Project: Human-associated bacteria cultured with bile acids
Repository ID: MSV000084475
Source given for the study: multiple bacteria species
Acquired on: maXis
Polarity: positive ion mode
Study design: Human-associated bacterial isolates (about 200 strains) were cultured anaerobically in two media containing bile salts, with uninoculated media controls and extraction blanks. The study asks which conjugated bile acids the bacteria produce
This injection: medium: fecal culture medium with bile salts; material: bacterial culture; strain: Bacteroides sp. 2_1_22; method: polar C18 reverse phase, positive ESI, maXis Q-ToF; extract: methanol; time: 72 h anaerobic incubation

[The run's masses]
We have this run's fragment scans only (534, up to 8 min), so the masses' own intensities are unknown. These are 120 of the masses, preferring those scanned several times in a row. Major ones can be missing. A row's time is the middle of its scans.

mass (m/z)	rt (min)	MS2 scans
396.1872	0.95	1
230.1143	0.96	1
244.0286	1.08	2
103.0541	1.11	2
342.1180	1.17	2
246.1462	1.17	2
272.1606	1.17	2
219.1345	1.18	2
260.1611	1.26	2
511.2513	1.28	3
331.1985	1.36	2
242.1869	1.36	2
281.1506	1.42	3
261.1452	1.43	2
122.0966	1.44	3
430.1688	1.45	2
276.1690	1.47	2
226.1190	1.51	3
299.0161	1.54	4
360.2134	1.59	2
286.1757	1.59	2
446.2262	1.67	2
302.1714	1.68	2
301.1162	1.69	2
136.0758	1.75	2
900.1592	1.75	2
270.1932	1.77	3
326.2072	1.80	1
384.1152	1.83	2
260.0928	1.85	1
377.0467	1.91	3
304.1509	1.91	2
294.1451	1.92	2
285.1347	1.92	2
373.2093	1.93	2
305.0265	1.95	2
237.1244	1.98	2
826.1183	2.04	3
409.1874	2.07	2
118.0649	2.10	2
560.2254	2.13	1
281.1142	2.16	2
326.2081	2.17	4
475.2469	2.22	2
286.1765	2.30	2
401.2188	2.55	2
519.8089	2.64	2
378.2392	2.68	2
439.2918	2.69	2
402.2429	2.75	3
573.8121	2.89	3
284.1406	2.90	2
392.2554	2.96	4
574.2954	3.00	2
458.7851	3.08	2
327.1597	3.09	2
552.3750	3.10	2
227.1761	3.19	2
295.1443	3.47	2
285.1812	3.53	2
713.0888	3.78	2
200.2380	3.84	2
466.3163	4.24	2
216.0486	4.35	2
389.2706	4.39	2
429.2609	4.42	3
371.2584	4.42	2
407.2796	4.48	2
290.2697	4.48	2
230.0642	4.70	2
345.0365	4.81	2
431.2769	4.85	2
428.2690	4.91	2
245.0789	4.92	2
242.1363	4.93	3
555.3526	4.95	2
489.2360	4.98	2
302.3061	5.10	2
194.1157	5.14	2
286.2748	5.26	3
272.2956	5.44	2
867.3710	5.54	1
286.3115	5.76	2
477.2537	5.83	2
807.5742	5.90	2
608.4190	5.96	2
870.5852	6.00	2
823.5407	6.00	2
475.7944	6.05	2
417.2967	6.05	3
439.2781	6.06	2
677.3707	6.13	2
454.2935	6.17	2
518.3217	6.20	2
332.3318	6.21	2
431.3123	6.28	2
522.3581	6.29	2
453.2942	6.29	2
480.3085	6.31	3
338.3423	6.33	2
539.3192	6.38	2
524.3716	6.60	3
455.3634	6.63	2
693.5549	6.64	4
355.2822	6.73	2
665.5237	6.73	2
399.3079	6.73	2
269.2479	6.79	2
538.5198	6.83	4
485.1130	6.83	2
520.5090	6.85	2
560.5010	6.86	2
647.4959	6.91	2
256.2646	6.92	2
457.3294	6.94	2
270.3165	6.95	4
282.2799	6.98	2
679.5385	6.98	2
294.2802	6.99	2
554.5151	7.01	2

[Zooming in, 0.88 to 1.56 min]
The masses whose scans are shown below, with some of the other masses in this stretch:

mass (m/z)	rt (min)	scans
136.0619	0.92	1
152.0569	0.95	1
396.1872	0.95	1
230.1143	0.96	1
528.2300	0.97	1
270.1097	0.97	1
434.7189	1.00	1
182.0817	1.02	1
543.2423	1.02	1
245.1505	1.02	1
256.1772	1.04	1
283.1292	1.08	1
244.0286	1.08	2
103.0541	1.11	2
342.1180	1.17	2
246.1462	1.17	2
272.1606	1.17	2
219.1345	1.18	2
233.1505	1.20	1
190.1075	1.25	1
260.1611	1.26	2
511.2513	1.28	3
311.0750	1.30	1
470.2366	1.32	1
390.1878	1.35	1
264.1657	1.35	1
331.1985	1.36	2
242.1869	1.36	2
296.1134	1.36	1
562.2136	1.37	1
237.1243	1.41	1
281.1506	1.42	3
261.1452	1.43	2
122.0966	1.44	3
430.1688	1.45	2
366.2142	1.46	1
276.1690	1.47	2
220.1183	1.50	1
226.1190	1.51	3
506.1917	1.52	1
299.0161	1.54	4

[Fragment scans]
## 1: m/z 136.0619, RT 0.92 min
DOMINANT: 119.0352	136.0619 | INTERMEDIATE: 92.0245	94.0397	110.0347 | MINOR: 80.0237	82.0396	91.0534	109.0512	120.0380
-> Neutral formula C5H5N5 ([M+H]+); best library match Adenine, SMILES n1c[nH]c2ncnc(N)c12. A positional isomer or stereoisomer could give the same spectrum.
Peak formulas, by exact mass:
- 136.0619 precursor
- 119.0352 C5H3N4+
- 109.0512 C4H5N4+
- 94.0397 C4H4N3+
- 92.0245 C4H2N3+
- 82.0396 C3H4N3+

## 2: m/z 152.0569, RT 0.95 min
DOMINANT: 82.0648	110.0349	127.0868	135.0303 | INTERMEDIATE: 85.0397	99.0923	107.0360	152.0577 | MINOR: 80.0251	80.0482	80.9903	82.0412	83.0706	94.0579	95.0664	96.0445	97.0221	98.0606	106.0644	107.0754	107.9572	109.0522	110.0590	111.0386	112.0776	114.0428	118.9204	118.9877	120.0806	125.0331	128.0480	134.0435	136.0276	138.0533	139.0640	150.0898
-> Ion formula C5H6N5O+; adduct and structure open. (p = 1.00).
Peak formulas, by exact mass:
- 152.0577 precursor
- 135.0303 C5H3N4O+
- 110.0349 C4H4N3O+
- 107.0360 C4H3N4+
- 85.0397 C3H5N2O+
- 80.0251 C3H2N3+

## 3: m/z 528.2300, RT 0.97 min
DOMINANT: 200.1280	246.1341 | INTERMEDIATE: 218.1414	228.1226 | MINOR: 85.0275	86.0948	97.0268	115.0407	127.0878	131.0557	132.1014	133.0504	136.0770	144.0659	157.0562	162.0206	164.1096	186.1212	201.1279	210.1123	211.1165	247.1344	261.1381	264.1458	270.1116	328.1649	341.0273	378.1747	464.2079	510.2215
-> Ion formula C21H38NO14+; adduct and structure open. (p = 0.97).
Peak formulas, by exact mass:
- 246.1341 C11H20NO5+
- 228.1226 C11H18NO4+
- 210.1123 C11H16NO3+
- 200.1280 C10H18NO3+
- 133.0504 C5H9O4+

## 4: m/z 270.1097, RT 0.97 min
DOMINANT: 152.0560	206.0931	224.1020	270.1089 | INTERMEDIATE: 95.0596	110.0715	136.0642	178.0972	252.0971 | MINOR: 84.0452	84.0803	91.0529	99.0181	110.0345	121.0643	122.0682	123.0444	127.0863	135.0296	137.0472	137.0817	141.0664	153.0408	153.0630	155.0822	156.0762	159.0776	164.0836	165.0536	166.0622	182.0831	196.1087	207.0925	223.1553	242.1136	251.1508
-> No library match. Formula candidates: C11H16N3O5+, score 0.67. The first would be C11H15N3O5 as [M+H]+. Assuming C11H16N3O5+: fragment formulas: 252.0971 C11H14N3O4+, 242.1136 C10H16N3O4+, 224.1020 C10H14N3O3+, 206.0931 C10H12N3O2+, 196.1087 C9H14N3O2+, 178.0972 C9H12N3O+, 156.0762 C6H10N3O2+, 152.0560 C4H10NO5+, 135.0296 C4H7O5+, 127.0863 C6H11N2O+, 123.0444 C7H7O2+, 121.0643 C8H9O+, 110.0715 C5H8N3+, 110.0345 C4H4N3O+, 95.0596 C5H7N2+. Neutral losses: CH2O2 + H2O to 206.0931.

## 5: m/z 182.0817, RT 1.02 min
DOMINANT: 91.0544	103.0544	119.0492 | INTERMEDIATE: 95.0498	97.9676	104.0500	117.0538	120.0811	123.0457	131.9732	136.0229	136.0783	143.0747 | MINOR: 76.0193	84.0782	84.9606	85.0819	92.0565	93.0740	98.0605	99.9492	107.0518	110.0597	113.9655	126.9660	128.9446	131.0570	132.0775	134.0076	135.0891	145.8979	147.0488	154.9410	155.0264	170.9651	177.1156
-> Ion formula C9H12NO3+; adduct and structure open. (p = 1.00).
Peak formulas, by exact mass:
- 120.0811 C8H10N+
- 119.0492 C8H7O+
- 117.0538 C5H9O3+
- 110.0597 C6H8NO+
- 104.0500 C7H6N+
- 103.0544 C8H7+
- 98.0605 C5H8NO+
- 95.0498 C6H7O+
- 91.0544 C7H7+
Structure candidates for C9H11NO3 [M+H]+, most likely first:
- Tyrosine, NC(Cc1ccc(O)cc1)C(=O)O (7%)
- o-Tyrosine, NC(Cc1ccccc1O)C(=O)O (5%)
- 3-Hydroxyphenylalanine, NC(Cc1cccc(O)c1)C(=O)O (4%)
- none of these (84%)

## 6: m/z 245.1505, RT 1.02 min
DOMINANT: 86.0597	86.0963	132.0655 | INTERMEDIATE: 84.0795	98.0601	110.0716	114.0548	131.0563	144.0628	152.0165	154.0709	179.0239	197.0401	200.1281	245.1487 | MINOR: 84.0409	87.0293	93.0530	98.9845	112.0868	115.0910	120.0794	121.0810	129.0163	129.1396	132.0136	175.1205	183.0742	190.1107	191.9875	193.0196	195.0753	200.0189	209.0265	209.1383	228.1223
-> Ion C11H21N2O4+, likely [M+H]+ of C11H20N2O4; structure open. (p = 0.81). Class: Carboxylic acids and derivatives.
Peak formulas, by exact mass:
- 245.1487 precursor
- 228.1223 C11H18NO4+
- 200.1281 C10H18NO3+
- 132.0655 C5H10NO3+
- 129.1396 C7H17N2+
- 114.0548 C5H8NO2+
- 98.0601 C5H8NO+
- 86.0963 C5H12N+
- 86.0597 C4H8NO+
Structure candidates for C11H20N2O4 [M+H]+, most likely first:
- CC(C)CC(N)C(=O)N1CC(O)CC1C(=O)O (26%)
- isoleucyl-hydroxyproline, CCC(C)C(N)C(=O)N1CC(O)CC1C(=O)O (12%)
- none of these (62%)

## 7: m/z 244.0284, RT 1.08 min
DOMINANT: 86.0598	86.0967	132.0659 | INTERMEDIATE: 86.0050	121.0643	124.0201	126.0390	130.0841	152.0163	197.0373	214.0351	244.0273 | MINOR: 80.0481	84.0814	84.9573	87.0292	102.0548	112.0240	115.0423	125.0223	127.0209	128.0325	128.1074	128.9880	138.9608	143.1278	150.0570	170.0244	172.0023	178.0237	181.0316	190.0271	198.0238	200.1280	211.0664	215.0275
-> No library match. No confident formula. Fragments with one fitting formula: 102.0548 C4H8NO2+, 86.0598 C4H8NO+.

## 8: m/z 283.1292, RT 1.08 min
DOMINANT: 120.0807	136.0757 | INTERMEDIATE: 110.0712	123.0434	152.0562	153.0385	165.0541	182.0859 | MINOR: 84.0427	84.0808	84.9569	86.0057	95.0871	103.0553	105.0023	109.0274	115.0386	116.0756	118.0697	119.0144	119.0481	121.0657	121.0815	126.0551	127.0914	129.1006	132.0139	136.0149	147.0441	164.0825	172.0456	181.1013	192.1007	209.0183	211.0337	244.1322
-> Ion C13H19N2O5+, likely [M+H]+ of C13H18N2O5; structure open. (p = 0.91).
Peak formulas, by exact mass:
- 165.0541 C9H9O3+
- 152.0562 C4H10NO5+
- 147.0441 C9H7O2+
- 136.0757 C8H10NO+
- 126.0551 C6H8NO2+
- 123.0434 C7H7O2+
- 121.0657 C8H9O+
- 120.0807 C8H10N+
- 115.0386 C5H7O3+
- 84.0808 C5H10N+
Structure candidates for C13H18N2O5 [M+H]+, most likely first:
- Thr-Tyr, CC(O)C(N)C(=O)NC(Cc1ccc(O)cc1)C(=O)O (11%)
- none of these (89%)

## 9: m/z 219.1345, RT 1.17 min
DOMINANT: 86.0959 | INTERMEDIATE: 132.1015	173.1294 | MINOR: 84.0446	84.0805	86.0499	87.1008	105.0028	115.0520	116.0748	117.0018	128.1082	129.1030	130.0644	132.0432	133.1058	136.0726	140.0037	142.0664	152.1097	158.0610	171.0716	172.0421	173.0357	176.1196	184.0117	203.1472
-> Ion C9H19N2O4+, likely [M+H]+ of C9H18N2O4; structure open. (p = 0.95).
Peak formulas, by exact mass:
- 173.1294 C8H17N2O2+
- 132.1015 C6H14NO2+
- 86.0959 C5H12N+

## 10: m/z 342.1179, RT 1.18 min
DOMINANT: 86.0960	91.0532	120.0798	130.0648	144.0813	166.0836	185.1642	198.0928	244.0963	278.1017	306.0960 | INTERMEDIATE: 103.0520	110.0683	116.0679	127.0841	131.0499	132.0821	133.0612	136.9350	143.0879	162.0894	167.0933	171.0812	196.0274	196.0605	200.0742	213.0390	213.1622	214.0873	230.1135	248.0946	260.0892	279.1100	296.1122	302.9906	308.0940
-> Ion C15H20NO8+, likely [M+H]+ of C15H19NO8; structure open. (p = 0.92).
Peak formulas, by exact mass:
- 306.0960 C15H16NO6+
- 296.1122 C14H18NO6+
- 279.1100 C14H17NO5+•
- 278.1017 C14H16NO5+
- 260.0892 C11H16O7+•
- 244.0963 C14H14NO3+
- 214.0873 C13H12NO2+
- 213.0390 C9H9O6+
- 196.0605 C9H10NO4+
- 171.0812 C12H11O+
- 167.0933 C9H13NO2+•
- 144.0813 C10H10N+
- 131.0499 C9H7O+
- 130.0648 C9H8N+
- 120.0798 C8H10N+
- 86.0960 C5H12N+
Structure candidates for C15H19NO8 [M+H]+, most likely first:
- O=C(O)C(Cc1ccccc1)NCC(=O)C(O)C(O)C(O)C(=O)O (13%)
- O=C(O)C(Cc1ccccc1)NC(=O)C1OC(O)C(O)C(O)C1O (in silico) (11%)
- none of these (76%)

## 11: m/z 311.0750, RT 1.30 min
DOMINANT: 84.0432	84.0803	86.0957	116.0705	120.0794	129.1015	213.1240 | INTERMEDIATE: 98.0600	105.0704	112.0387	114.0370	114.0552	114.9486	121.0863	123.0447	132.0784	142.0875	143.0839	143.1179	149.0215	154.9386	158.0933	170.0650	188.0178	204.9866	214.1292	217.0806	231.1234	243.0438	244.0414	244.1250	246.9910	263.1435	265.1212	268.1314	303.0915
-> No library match. No confident formula. Neutral losses: C6H10O5 to 149.0215. Fragments with one fitting formula: 123.0447 C7H7O2+, 121.0863 C5H13O3+, 116.0705 C5H10NO2+, 114.0552 C5H8NO2+, 112.0387 C5H6NO2+, 105.0704 C8H9+, 86.0957 C5H12N+, 84.0803 C5H10N+.

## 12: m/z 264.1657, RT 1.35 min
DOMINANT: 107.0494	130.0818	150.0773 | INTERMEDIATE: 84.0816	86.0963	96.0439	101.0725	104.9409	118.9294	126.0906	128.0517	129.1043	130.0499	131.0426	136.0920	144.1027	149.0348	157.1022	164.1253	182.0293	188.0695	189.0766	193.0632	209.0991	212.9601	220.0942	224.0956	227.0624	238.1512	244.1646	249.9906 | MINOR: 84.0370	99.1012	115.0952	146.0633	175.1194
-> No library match. No confident formula.

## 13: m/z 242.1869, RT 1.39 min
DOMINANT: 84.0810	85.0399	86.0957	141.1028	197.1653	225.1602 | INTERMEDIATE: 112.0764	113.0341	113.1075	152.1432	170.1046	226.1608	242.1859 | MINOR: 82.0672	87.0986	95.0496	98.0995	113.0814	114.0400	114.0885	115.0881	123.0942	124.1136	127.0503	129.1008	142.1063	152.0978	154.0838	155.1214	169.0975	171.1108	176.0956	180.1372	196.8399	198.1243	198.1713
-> Ion C12H24N3O2+, likely [M+H]+ of C12H23N3O2; structure open. (p = 0.72).
Peak formulas, by exact mass:
- 242.1859 precursor
- 225.1602 C12H21N2O2+
- 198.1243 C9H16N3O2+
- 197.1653 C11H21N2O+
- 169.0975 C8H13N2O2+
- 152.1432 C10H18N+
- 141.1028 C7H13N2O+
- 113.1075 C6H13N2+
- 113.0341 C4H5N2O2+
- 112.0764 C6H10NO+
- 95.0496 C6H7O+
- 86.0957 C5H12N+
- 85.0399 C3H5N2O+
- 84.0810 C5H10N+
Structure candidates for C12H23N3O2 [M+H]+, most likely first:
- 3-(4-aminobutyl)-6-(2-methylpropyl)piperazine-2,5-dione, CC(C)CC1NC(=O)C(CCCCN)NC1=O (40%)
- 3-(4-aminobutyl)-6-[(2S)-butan-2-yl]piperazine-2,5-dione, CCC(C)C1NC(=O)C(CCCCN)NC1=O (in silico) (10%)
- none of these (50%)

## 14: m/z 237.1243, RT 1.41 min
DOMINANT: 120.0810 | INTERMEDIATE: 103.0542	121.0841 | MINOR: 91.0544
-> Ion C12H17N2O3+, likely [M+H]+ of C12H16N2O3; structure open. This scan alone may not settle the call. (p = 0.93).
Peak formulas, by exact mass:
- 120.0810 C8H10N+
- 103.0542 C8H7+

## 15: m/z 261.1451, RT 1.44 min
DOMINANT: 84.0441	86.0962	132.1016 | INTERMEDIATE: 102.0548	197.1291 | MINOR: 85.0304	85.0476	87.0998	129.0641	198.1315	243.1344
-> Ion C11H21N2O5+, likely [M+H]+ of C11H20N2O5; structure open. (p = 1.00).
Peak formulas, by exact mass:
- 243.1344 C11H19N2O4+
- 197.1291 C10H17N2O2+
- 132.1016 C6H14NO2+
- 102.0548 C4H8NO2+
- 86.0962 C5H12N+
- 84.0441 C4H6NO+
Structure candidates for C11H20N2O5 [M+H]+, most likely first:
- Glu-Leu, CC(C)CC(NC(=O)C(N)CCC(=O)O)C(=O)O (50%)
- glutamylisoleucine, CCC(C)C(NC(=O)C(N)CCC(=O)O)C(=O)O (4%)
- none of these (46%)

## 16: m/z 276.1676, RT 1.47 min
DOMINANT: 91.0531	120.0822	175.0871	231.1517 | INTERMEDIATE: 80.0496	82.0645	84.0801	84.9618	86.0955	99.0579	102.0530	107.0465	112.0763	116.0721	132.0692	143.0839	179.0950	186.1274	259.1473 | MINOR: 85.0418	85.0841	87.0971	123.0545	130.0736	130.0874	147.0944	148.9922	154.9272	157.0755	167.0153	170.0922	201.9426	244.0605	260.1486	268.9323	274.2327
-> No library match. No confident formula. Fragments with one fitting formula: 170.0922 C7H12N3O2+, 112.0763 C6H10NO+, 84.0801 C5H10N+, 82.0645 C5H8N+, 80.0496 C5H6N+.

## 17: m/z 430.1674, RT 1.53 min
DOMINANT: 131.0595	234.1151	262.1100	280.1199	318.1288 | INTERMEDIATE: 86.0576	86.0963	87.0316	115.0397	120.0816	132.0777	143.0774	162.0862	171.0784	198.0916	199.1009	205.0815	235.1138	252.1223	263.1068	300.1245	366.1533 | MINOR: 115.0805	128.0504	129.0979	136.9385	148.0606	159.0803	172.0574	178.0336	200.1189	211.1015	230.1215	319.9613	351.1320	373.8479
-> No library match. No confident formula. Fragments with one fitting formula: 120.0816 C8H10N+, 115.0397 C5H7O3+, 86.0963 C5H12N+.

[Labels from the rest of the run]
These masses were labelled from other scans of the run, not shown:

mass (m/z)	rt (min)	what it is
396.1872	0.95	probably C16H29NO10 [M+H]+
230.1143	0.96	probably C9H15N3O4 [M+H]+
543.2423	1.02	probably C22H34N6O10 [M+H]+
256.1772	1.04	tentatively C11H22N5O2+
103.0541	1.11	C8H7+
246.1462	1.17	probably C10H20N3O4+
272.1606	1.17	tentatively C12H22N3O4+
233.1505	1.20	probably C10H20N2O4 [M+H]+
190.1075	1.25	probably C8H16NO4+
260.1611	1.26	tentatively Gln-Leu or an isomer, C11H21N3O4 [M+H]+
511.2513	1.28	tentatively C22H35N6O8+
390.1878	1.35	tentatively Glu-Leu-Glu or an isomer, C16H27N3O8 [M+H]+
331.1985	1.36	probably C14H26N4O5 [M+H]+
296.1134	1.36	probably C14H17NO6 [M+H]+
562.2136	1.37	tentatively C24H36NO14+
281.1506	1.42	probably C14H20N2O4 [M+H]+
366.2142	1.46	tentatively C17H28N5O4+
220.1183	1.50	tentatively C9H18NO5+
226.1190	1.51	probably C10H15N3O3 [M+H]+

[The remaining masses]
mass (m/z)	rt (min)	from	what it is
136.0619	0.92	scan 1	putatively Adenine, C5H5N5 [M+H]+
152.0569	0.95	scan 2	C5H6N5O+
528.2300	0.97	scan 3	C21H38NO14+
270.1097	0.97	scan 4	no label
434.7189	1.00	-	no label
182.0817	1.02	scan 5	C9H12NO3+
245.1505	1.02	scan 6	probably C11H20N2O4 [M+H]+
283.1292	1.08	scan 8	probably C13H18N2O5 [M+H]+
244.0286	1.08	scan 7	no label
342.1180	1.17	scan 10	probably C15H19NO8 [M+H]+
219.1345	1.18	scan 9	probably C9H18N2O4 [M+H]+
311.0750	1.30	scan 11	no label
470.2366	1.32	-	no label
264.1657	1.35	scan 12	no label
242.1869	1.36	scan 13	probably C12H23N3O2 [M+H]+
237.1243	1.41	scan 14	probably C12H16N2O3 [M+H]+
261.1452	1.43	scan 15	probably C11H20N2O5 [M+H]+
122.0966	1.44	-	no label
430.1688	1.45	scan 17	no label
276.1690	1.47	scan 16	no label
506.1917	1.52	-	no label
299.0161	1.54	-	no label